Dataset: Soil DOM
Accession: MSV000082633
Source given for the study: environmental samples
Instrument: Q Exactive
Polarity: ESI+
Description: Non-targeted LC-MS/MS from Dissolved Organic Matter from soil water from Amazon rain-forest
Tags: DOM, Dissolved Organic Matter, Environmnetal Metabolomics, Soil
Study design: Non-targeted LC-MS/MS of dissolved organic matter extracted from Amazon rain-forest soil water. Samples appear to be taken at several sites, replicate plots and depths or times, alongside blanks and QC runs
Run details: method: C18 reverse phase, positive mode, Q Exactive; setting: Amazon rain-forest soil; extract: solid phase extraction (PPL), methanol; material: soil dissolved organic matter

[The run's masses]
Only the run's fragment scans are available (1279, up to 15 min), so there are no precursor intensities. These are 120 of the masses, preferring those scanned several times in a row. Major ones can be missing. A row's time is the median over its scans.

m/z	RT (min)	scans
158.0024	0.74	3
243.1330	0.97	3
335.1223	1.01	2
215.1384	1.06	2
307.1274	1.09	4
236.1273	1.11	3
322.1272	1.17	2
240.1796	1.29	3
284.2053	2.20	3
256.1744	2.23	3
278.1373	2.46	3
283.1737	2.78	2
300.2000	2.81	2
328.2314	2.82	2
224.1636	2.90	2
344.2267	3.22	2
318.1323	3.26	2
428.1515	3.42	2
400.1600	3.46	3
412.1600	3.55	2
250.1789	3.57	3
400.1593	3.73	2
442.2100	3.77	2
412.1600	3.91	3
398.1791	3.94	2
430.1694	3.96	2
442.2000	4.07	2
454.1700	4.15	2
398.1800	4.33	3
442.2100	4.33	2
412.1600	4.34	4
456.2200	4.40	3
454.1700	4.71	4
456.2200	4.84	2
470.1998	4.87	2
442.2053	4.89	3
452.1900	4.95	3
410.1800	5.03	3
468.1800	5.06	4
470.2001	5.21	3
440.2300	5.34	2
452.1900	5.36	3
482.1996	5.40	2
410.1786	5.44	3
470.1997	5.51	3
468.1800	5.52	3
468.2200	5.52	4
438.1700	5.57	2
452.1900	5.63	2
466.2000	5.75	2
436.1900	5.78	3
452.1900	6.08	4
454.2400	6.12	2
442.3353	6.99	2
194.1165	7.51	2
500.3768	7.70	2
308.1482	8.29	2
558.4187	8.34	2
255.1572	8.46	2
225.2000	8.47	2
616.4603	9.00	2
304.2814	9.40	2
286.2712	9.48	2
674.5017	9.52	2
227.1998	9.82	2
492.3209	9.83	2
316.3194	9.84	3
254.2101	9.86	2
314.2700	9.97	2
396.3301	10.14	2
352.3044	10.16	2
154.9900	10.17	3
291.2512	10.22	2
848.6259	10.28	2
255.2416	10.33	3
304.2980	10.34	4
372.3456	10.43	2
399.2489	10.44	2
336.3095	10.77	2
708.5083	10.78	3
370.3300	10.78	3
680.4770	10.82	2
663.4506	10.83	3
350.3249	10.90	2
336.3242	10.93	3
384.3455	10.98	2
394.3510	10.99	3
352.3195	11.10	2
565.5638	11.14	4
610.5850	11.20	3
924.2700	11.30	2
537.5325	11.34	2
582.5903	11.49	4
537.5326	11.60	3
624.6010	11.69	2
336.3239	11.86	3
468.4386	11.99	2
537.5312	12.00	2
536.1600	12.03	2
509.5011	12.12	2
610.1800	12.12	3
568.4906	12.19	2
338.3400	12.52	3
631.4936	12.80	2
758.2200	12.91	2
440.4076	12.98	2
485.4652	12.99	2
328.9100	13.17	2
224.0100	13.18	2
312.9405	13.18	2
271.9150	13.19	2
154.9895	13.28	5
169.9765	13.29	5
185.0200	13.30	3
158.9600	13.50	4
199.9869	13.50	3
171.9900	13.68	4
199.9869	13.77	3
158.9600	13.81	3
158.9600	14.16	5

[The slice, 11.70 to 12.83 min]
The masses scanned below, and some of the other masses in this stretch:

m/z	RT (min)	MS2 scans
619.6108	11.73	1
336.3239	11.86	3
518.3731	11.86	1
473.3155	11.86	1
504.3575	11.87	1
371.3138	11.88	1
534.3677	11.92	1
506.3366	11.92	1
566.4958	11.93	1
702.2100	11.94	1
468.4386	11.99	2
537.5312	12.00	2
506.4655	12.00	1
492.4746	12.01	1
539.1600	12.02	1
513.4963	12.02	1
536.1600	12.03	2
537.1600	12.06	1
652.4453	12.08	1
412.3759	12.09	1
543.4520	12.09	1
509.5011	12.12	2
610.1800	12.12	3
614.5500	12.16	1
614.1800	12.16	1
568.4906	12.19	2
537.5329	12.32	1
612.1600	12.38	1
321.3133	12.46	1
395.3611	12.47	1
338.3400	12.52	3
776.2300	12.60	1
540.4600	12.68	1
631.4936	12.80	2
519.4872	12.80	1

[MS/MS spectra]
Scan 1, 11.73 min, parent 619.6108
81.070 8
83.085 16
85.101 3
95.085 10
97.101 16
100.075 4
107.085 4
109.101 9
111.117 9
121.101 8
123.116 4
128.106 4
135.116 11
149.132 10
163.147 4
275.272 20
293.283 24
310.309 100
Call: Ion formula C40H79N2O2+; adduct and structure open. (p = 0.93).
Peak assignments: 81.070: C6H9+; 83.085: C6H11+; 95.085: C7H11+; 97.101: C7H13+; 109.101: C8H13+; 111.117: C8H15+; 121.101: C9H13+; 123.116: C9H15+; 128.106: C7H14NO+; 135.116: C10H15+; 149.132: C11H17+; 163.147: C12H19+; 275.272: C20H35+; 293.283: C20H37O+; 310.309: C20H40NO+

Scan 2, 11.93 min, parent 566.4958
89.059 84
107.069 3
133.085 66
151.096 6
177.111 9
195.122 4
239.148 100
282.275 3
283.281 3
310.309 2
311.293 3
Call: Low-mass fragments fit 151.096 C6H15O4+, 133.085 C6H13O3+, 89.059 C4H9O2+. Commonly read as 133.085 (polyethylene glycol unit), 89.059 (polyethylene glycol unit), though other structures fit.

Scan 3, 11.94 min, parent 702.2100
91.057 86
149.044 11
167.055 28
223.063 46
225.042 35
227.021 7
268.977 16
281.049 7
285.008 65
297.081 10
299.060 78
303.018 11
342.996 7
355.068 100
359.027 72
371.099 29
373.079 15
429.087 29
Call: Reads as siloxane background ion. (p = 0.95)

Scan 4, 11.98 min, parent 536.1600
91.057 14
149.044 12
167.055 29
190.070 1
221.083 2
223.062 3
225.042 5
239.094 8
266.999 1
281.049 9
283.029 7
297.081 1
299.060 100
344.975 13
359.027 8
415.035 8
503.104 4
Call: Reads as siloxane background ion. (p = 0.95)

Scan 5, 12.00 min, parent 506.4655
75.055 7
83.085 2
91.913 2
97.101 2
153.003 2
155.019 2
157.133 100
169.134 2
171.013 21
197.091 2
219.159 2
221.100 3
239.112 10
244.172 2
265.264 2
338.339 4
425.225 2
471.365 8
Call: Low-mass fragments fit 157.133 C8H17N2O+, 75.055 C2H7N2O+.

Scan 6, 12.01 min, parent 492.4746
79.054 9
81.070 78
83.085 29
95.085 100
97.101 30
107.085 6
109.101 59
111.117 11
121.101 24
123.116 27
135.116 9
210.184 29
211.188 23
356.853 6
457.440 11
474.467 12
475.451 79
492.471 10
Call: Best ion formula, uncertain: C32H62NO2+. (p = 0.88). Class: Fatty Acyls.
Peak assignments: 79.054: C6H7+; 81.070: C6H9+; 83.085: C6H11+; 95.085: C7H11+; 97.101: C7H13+; 107.085: C8H11+; 109.101: C8H13+; 111.117: C8H15+; 121.101: C9H13+; 123.116: C9H15+; 135.116: C10H15+; 210.184: C13H24NO+; 492.471: C32H62NO2+ (precursor)

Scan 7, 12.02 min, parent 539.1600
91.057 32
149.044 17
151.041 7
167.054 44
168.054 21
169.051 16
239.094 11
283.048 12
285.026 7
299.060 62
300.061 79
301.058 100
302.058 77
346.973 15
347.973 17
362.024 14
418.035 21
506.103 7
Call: Low-mass fragments fit 168.054 C10H6N3+, 149.044 C5H9O5+.

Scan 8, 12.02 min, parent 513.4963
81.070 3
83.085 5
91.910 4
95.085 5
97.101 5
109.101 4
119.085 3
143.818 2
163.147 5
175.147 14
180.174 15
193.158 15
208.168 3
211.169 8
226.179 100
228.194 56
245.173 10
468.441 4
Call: Tentative formulas, best first: C31H65N2O3+ 0.57. If right, neutral C31H64N2O3, [M+H]+. If C31H65N2O3+: assigned ions: 228.194 C13H26NO2+, 226.179 C13H24NO2+, 211.169 C13H23O2+, 193.158 C13H21O+, 180.174 C12H22N+, 175.147 C13H19+, 163.147 C12H19+, 97.101 C7H13+, 95.085 C7H11+, 83.085 C6H11+.

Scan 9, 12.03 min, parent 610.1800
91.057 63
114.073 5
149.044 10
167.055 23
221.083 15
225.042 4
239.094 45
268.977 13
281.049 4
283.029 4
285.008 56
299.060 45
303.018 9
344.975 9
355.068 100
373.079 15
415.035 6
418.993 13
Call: Reads as siloxane background ion. (p = 0.95)

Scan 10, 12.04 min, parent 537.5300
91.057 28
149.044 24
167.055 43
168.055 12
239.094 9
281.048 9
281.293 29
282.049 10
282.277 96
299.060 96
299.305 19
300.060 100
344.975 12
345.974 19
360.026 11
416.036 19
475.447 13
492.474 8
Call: Likely formula C34H68N2O2 ([M+H]+, ion C34H69N2O2+). Some main peaks are unassigned, so the spectrum may be mixed.

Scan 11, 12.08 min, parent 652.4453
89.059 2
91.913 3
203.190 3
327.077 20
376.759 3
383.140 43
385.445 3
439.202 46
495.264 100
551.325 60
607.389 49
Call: Precursor loses C2H7N to 607.389. Tentative formulas, best first: C40H63NO4P+ 0.21.

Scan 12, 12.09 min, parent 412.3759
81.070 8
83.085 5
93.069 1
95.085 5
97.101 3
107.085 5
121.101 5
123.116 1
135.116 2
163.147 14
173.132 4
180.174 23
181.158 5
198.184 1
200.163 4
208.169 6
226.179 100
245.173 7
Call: Likely formula C25H49NO3 ([M+H]+, ion C25H50NO3+). (p = 0.94). Class: Fatty Acyls.
Peak assignments: 81.070: C6H9+; 83.085: C6H11+; 95.085: C7H11+; 107.085: C8H11+; 121.101: C9H13+; 163.147: C12H19+; 180.174: C12H22N+; 181.158: C12H21O+; 208.169: C13H22NO+; 226.179: C13H24NO2+ (C12H26O lost)
Possible structures for C25H49NO3 [M+H]+ (probability): 9% CCCCCCCCCCCCOC(=O)CCCCCCCCCCCC(N)=O (in silico); 7% CCCCCCCCCCCCNC(=O)CCCCCCCCCCCC(=O)O (in silico); 84% none of these

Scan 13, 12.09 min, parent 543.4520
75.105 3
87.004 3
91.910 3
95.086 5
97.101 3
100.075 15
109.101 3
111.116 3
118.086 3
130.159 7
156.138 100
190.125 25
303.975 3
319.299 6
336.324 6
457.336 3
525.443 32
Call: Best ion formula, uncertain: C31H63N2O3S+. (p = 0.60).
Peak assignments: 95.086: C7H11+; 100.075: C5H10NO+; 130.159: C8H20N+; 156.138: C9H18NO+; 190.125: C9H20NOS+; 319.299: C22H39O+; 336.324: C22H42NO+; 525.443: C31H61N2O2S+ (H2O lost)

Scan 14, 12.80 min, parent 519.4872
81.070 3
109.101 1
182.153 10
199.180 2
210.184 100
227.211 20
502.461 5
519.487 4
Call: Ion formula C33H63N2O2+; adduct and structure open. (p = 0.97).
Peak assignments: 182.153: C11H20NO+; 210.184: C13H24NO+; 227.211: C13H27N2O+; 502.461: C33H60NO2+ (NH3 lost); 519.487: C33H63N2O2+ (precursor)

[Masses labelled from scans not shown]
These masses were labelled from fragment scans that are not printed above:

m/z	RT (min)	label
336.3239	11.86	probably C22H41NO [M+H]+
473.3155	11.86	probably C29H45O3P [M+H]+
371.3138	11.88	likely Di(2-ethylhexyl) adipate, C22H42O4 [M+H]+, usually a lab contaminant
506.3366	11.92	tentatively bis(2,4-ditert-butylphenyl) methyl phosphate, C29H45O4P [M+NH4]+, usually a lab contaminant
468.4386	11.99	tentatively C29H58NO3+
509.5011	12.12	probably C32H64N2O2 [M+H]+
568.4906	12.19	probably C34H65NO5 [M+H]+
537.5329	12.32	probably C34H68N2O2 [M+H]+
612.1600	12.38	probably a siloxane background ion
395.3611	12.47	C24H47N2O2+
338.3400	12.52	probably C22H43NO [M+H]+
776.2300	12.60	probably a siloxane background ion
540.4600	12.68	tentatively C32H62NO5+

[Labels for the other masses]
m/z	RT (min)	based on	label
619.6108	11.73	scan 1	C40H79N2O2+
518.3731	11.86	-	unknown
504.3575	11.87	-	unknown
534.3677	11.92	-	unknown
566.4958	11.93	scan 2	unknown
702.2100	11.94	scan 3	probably a siloxane background ion
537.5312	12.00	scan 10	probably C34H68N2O2 [M+H]+ (the spectrum may be mixed)
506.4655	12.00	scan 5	unknown
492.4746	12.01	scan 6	tentatively C32H62NO2+
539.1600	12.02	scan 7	unknown
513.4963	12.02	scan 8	unknown
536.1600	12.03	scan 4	probably a siloxane background ion
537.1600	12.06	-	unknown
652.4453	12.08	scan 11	unknown
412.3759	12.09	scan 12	probably C25H49NO3 [M+H]+
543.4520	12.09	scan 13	tentatively C31H63N2O3S+
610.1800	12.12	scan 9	probably a siloxane background ion
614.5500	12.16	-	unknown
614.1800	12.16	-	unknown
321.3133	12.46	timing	probably [M+H-NH3]+ of the molecule that gives 338.3400 (C22H43NO)
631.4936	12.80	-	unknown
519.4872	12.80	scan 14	C33H63N2O2+

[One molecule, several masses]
- At 12.52 min, 2 masses probably come from one molecule, C22H43NO: 338.3400 [M+H]+ and 321.3133 [M+H-NH3]+.